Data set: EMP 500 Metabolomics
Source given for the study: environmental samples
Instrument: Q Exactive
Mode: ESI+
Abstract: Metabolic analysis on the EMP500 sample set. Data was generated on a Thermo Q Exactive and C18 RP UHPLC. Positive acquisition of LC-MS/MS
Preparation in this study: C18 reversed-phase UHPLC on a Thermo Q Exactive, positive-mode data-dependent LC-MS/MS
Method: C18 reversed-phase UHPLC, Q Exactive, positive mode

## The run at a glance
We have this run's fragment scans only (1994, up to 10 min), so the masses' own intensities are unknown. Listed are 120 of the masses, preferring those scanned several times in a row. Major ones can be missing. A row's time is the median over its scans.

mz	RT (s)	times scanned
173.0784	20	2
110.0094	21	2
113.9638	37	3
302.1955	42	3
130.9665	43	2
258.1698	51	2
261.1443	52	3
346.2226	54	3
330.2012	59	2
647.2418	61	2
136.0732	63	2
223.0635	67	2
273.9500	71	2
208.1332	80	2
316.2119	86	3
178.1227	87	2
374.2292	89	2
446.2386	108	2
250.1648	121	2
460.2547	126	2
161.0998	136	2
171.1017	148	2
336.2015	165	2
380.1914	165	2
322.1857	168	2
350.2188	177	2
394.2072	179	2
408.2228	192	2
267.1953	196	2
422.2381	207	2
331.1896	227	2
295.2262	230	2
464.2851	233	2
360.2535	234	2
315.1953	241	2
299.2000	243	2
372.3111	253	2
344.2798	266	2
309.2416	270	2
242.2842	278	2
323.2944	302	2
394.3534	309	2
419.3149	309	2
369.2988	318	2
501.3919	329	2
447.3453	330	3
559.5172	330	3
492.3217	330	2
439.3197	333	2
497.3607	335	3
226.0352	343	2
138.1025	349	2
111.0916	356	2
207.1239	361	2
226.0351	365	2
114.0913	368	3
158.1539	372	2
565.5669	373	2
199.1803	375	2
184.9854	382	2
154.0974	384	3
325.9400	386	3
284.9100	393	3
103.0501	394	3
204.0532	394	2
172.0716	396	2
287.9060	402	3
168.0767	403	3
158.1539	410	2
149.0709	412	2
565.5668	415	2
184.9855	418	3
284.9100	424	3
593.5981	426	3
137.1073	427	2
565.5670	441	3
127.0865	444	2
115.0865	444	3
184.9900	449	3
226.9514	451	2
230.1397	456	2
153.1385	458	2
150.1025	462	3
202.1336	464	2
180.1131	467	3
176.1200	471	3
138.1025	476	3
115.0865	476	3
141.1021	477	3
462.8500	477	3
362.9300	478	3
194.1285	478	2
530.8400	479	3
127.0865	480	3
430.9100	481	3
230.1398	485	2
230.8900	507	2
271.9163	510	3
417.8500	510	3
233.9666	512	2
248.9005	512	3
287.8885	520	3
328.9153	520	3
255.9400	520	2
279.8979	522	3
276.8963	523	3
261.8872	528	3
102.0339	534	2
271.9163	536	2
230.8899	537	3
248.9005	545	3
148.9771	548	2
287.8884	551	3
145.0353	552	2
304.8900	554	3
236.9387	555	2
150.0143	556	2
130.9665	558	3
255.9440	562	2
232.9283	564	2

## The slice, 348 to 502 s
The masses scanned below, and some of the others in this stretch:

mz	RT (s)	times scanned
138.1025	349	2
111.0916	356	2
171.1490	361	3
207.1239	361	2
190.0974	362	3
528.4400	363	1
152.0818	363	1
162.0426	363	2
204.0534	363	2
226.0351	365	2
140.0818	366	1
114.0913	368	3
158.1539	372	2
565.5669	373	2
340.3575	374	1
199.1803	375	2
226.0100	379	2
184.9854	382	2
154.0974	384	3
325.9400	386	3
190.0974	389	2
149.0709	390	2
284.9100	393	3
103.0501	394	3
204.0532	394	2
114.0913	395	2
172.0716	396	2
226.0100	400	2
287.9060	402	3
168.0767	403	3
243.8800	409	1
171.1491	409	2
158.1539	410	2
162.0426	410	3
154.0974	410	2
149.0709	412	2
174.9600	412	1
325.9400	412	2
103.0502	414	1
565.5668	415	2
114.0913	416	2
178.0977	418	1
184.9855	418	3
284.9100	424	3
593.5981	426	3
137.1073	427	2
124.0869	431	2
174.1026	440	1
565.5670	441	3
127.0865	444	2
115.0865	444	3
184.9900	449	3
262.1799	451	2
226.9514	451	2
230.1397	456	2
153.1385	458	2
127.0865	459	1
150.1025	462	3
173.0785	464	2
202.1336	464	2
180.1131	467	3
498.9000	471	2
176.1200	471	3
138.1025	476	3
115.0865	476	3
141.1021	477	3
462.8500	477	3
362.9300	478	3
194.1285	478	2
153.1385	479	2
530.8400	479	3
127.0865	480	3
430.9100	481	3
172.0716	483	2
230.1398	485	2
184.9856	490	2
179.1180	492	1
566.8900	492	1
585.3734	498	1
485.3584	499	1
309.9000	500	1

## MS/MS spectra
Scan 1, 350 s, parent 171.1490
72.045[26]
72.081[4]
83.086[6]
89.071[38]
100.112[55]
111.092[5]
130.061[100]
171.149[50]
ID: Assigned product ions: 111.092 C6H11N2+, 100.112 C6H14N+, 89.071 C3H9N2O+, 83.086 C6H11+, 72.081 C4H10N+, 72.045 C3H6NO+. Ion C9H19N2O+, likely [M+H]+ of C9H18N2O; structure open.

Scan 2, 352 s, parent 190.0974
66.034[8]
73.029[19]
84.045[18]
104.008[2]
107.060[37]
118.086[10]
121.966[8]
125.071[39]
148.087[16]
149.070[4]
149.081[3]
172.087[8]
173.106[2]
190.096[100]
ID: Neutral losses: H2O to 172.087, C2H2O to 148.087. Small ions: 107.060 C6H7N2+, 84.045 C4H6NO+, 66.034 C4H4N+.

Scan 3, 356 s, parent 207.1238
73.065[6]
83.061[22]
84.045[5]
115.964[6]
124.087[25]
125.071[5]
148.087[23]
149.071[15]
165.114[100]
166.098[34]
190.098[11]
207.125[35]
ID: Assigned product ions: 166.098 C8H12N3O+, 165.114 C8H13N4+, 148.087 C8H10N3+, 124.087 C6H10N3+. The ion is C10H15N4O+.

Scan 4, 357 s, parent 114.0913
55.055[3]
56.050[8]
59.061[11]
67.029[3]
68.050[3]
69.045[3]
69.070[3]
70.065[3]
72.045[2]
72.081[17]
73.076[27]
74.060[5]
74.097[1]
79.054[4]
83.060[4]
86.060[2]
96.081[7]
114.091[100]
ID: Neutral losses: H2O to 96.081, H2O + NH3 to 79.054, C2H2O to 72.081, CH3NO to 69.070. Assigned ions: 72.081 C4H10N+, 56.050 C3H6N+. Ion C6H12NO+, likely [M+H]+ of C6H11NO; structure open.
Candidates for C6H11NO [M+H]+, with the chance of each: Caprolactam, OC1=NCCCCC1: 22%; 3-iminohexan-2-one, CCCC(=N)C(C)=O: 7%; 4-iminohexan-2-one, CCC(=N)CC(C)=O: 4%; something else: 67%

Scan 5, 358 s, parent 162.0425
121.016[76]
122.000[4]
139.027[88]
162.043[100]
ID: Likely calcium adduct ion: CaC2H10N4O2+.

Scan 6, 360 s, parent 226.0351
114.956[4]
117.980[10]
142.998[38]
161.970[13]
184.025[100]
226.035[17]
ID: Likely inorganic or metal-containing ion. A better scan would help confirm this.

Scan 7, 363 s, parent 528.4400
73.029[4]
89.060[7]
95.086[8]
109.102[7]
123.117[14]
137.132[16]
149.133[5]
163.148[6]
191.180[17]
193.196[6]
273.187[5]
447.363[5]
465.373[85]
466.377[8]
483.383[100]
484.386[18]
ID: Neutral losses: C2H7N to 483.383. Candidate ion formulas, none certain: C34H58NO3+ 0.63. If right, neutral C34H57NO3, [M+H]+. Under C34H58NO3+: fragments: 483.383 C32H51O3+, 465.373 C32H49O2+, 191.180 C14H23+.

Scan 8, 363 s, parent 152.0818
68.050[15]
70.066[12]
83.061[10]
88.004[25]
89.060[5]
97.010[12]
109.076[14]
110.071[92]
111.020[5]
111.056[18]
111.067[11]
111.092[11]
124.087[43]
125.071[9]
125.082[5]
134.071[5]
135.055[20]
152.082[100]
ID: Peaks explained: 135.055 C7H7N2O+, 124.087 C6H10N3+, 111.056 C5H7N2O+, 110.071 C5H8N3+. The ion is C7H10N3O+.

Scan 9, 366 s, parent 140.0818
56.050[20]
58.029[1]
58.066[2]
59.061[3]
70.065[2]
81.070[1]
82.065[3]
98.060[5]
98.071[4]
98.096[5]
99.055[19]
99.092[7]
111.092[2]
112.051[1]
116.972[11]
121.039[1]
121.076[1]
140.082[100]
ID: Assigned product ions: 99.055 C4H7N2O+, 98.060 C5H8NO+, 56.050 C3H6N+. The ion is C6H10N3O+.

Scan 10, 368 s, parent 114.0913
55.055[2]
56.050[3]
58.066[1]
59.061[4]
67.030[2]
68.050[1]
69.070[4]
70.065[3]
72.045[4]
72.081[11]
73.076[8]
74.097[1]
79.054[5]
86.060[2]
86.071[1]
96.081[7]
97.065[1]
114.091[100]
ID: Neutral losses: H2O to 96.081, H2O + NH3 to 79.054, C2H2O to 72.081, CH3NO to 69.070. Assigned ions: 96.081 C6H10N+, 79.054 C6H7+, 72.081 C4H10N+, 72.045 C3H6NO+, 70.065 C4H8N+, 69.070 C5H9+. Ion C6H12NO+, likely [M+H]+ of C6H11NO; structure open.

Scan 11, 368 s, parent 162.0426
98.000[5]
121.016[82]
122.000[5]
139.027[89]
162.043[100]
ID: Likely calcium adduct ion: CaC2H10N4O2+.

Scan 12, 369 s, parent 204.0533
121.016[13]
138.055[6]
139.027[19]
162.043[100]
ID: Neutral losses: C2H2O to 162.043. Ion C8H11KN3O+, likely [M+K]+ of C8H11N3O; structure open. Another ion of the same compound would help confirm this.

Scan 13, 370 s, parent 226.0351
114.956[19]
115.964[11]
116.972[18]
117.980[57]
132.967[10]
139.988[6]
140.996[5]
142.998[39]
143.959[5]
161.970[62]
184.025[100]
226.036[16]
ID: Likely inorganic or metal-containing ion. A better scan would help confirm this.

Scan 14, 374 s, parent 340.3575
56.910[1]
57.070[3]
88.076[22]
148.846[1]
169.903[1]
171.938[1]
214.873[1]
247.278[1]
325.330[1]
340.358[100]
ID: Fragment formulas: 88.076 C4H10NO+, 57.070 C4H9+. The ion is C22H46NO+.
Candidates for C22H45NO [M+H]+, with the chance of each: Docosanamide, CCCCCCCCCCCCCCCCCCCCCC(N)=O: 20%; 4-octadecylmorpholine, CCCCCCCCCCCCCCCCCCN1CCOCC1: 9%; 4-(16-methylheptadecyl)morpholine, CC(C)CCCCCCCCCCCCCCCN1CCOCC1: 5%; something else: 66%

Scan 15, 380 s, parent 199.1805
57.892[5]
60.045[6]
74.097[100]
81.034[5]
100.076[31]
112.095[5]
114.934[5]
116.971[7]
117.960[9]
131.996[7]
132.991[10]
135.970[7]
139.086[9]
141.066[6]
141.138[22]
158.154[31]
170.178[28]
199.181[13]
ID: The ion is C11H23N2O+.

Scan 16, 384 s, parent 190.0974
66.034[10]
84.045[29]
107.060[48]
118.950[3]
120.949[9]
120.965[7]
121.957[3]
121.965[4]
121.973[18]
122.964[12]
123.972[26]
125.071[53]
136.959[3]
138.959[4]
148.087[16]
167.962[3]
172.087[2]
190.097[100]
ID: Assigned product ions: 148.087 C8H10N3+, 125.071 C6H9N2O+, 107.060 C6H7N2+, 84.045 C4H6NO+. Ion C10H12N3O+, likely [M+H]+ of C10H11N3O; structure open.
Candidates for C10H11N3O [M+H]+, with the chance of each: Cc1cc(C)n2c(=O)cc(C)nc2n1 (in silico): 20%; something else: 80%

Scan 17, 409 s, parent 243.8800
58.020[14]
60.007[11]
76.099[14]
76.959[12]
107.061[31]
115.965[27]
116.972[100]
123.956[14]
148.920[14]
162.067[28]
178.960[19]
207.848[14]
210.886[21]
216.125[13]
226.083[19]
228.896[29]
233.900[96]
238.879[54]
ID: Likely inorganic or metal-containing ion.

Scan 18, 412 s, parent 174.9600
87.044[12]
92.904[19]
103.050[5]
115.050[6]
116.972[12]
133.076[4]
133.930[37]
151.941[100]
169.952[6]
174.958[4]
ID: Likely inorganic or metal-containing ion.

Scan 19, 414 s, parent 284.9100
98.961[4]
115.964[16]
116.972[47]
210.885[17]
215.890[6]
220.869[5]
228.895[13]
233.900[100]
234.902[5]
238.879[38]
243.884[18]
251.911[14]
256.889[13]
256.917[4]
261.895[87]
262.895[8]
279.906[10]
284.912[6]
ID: Likely inorganic or metal-containing ion.

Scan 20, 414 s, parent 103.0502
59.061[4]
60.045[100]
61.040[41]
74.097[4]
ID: Neutral losses: C2H2O to 61.040, HNCO to 60.045. Fragments: 60.045 C2H6NO+, 59.061 C2H7N2+. Likely Acetylurea, CC(=O)NC(N)=O (C3H6N2O2, [M+H]+).
Candidates for C3H6N2O2 [M+H]+, with the chance of each: Acetylurea, CC(=O)NC(N)=O: 80%; something else: 20%

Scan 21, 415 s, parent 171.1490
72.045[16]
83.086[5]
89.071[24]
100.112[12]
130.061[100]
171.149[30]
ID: Assigned product ions: 100.112 C6H14N+, 89.071 C3H9N2O+, 83.086 C6H11+, 72.045 C3H6NO+. Ion C9H19N2O+, likely [M+H]+ of C9H18N2O; structure open. Some main peaks are unassigned, so the spectrum may be mixed.

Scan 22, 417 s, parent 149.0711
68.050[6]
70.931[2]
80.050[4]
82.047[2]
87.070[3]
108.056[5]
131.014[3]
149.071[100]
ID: Fragment formulas: 80.050 C5H6N+, 68.050 C4H6N+. Ion C8H9N2O+, likely [M+H]+ of C8H8N2O; structure open.

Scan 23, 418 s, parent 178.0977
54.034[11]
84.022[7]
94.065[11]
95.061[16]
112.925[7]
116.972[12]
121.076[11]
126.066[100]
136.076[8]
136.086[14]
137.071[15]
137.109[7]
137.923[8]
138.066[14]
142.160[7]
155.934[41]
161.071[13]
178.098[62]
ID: Neutral losses: NH3 to 161.071, C2H2O to 136.086. Assigned product ions: 137.071 C7H9N2O+, 126.066 C5H8N3O+, 95.061 C5H7N2+. Tentative composition C9H12N3O+.

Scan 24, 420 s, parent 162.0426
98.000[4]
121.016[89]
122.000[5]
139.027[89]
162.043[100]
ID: Likely calcium adduct ion: CaC2H10N4O2+.

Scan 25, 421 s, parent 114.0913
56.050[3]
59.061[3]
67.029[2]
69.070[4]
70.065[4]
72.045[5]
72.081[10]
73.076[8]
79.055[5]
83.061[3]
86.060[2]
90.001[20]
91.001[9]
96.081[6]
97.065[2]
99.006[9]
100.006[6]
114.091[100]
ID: Neutral losses: H2O to 96.081, H2O + NH3 to 79.055, C2H2O to 72.081, C3H6 to 72.045. Fragment formulas: 96.081 C6H10N+, 72.081 C4H10N+. Ion C6H12NO+, likely [M+H]+ of C6H11NO; structure open.

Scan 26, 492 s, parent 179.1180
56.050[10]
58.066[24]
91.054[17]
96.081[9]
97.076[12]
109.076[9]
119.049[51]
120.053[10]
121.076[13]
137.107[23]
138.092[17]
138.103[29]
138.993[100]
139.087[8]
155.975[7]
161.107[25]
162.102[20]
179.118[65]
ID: Neutral losses: H2O to 161.107, C2H2O to 137.107. Fragment formulas: 161.107 C10H13N2+, 138.092 C8H12NO+, 137.107 C8H13N2+, 119.049 C8H7O+, 91.054 C7H7+, 58.066 C3H8N+. Tentative composition C10H15N2O+.

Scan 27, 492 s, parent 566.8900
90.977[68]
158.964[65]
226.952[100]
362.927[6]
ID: Likely salt cluster ion.

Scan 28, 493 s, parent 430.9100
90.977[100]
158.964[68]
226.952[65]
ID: Likely salt cluster ion.

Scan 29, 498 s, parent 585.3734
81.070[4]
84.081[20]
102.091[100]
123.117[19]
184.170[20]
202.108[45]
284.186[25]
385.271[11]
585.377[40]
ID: Tentative composition C30H53N2O9+.
Candidates for C30H52N2O9 [M+H]+, with the chance of each: CC1(C)CC(OC(=O)CCC(=O)OC2CC(C)(C)N(CCOC(=O)CCC(=O)O)C(C)(C)C2)CC(C)(C)N1CCO (in silico): 10%; something else: 90%

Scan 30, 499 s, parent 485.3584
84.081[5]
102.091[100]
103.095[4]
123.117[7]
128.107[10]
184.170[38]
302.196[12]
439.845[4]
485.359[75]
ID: Peaks explained: 302.196 C15H28NO5+, 184.170 C11H22NO+, 128.107 C7H14NO+, 102.091 C5H12NO+. Likely CC1(C)CC(OC(=O)CCC(=O)OC2CC(C)(C)N(CCO)C(C)(C)C2)CC(C)(C)N1CCO (C26H48N2O6, [M+H]+). Likely class: Piperidines.
Candidates for C26H48N2O6 [M+H]+, with the chance of each: CC1(C)CC(OC(=O)CCC(=O)OC2CC(C)(C)N(CCO)C(C)(C)C2)CC(C)(C)N1CCO: 71%; CCON1C(C)(C)CC(OC(=O)CCC(=O)OC2CC(C)(C)N(OCC)C(C)(C)C2)CC1(C)C: 4%; something else: 25%

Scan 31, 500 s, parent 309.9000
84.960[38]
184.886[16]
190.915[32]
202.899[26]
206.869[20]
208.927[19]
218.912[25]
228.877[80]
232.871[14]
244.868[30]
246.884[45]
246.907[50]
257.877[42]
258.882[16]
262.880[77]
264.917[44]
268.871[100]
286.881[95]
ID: Likely inorganic or metal-containing ion.

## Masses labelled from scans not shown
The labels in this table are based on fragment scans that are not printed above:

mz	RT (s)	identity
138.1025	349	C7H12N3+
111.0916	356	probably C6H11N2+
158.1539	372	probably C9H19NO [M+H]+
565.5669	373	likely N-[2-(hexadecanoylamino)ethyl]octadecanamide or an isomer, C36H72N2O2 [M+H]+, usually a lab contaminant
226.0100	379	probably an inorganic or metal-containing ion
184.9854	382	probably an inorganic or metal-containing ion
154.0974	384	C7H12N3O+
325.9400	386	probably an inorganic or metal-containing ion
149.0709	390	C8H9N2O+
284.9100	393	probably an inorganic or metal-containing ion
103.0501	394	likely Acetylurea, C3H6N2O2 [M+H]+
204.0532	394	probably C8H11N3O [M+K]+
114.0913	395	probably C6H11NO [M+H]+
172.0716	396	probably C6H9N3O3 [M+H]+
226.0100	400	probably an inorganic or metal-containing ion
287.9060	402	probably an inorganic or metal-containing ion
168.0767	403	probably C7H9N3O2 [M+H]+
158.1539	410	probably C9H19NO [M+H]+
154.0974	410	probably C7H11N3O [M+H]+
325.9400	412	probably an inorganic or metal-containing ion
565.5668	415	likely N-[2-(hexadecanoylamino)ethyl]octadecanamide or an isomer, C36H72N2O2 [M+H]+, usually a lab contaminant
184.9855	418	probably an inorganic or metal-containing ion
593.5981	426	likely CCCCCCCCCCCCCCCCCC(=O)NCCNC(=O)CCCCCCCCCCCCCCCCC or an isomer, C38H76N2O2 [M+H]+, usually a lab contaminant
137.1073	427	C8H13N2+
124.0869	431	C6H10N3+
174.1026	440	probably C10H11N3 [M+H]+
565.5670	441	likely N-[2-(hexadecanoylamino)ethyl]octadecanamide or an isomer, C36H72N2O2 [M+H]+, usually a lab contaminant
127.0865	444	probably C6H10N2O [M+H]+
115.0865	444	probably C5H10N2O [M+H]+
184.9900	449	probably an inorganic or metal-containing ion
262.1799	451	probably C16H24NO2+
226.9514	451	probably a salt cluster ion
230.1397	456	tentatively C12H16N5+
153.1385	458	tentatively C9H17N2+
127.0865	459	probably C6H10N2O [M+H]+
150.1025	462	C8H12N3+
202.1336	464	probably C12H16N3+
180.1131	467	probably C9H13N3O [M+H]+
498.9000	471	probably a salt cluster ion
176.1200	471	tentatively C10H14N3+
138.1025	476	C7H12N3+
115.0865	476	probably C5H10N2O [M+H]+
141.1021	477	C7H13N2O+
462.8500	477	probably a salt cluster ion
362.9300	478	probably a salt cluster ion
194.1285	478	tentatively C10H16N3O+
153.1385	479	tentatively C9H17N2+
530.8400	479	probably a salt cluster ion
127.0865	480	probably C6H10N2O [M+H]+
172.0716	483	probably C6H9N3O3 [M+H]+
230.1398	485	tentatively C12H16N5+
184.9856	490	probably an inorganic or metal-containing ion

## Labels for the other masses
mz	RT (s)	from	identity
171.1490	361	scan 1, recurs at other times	probably C9H18N2O [M+H]+ (perhaps background, or a peak's tail)
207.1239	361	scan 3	C10H15N4O+
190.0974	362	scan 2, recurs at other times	unknown (perhaps background, or a peak's tail)
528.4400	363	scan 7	unknown
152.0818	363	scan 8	C7H10N3O+
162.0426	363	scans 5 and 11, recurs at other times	probably a calcium adduct ion (perhaps background, or a peak's tail)
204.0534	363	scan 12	probably C8H11N3O [M+K]+
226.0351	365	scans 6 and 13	probably an inorganic or metal-containing ion
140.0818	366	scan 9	C6H10N3O+
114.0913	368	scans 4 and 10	probably C6H11NO [M+H]+
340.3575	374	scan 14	C22H46NO+
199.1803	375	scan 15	C11H23N2O+
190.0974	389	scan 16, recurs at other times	probably C10H11N3O [M+H]+ (perhaps background, or a peak's tail)
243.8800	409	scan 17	probably an inorganic or metal-containing ion
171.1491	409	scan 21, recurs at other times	probably C9H18N2O [M+H]+ (the spectrum may be mixed) (perhaps background, or a peak's tail)
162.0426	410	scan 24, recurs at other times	probably a calcium adduct ion (perhaps background, or a peak's tail)
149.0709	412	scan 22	probably C8H8N2O [M+H]+
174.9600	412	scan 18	probably an inorganic or metal-containing ion
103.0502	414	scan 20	likely Acetylurea, C3H6N2O2 [M+H]+
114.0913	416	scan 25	probably C6H11NO [M+H]+
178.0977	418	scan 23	tentatively C9H12N3O+
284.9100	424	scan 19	probably an inorganic or metal-containing ion
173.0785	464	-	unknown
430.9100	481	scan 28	probably a salt cluster ion
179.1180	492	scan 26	tentatively C10H15N2O+
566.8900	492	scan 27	probably a salt cluster ion
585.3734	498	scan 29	tentatively C30H53N2O9+
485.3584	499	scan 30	likely CC1(C)CC(OC(=O)CCC(=O)OC2CC(C)(C)N(CCO)C(C)(C)C2)CC(C)(C)N1CCO, C26H48N2O6 [M+H]+, usually a lab contaminant
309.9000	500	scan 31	probably an inorganic or metal-containing ion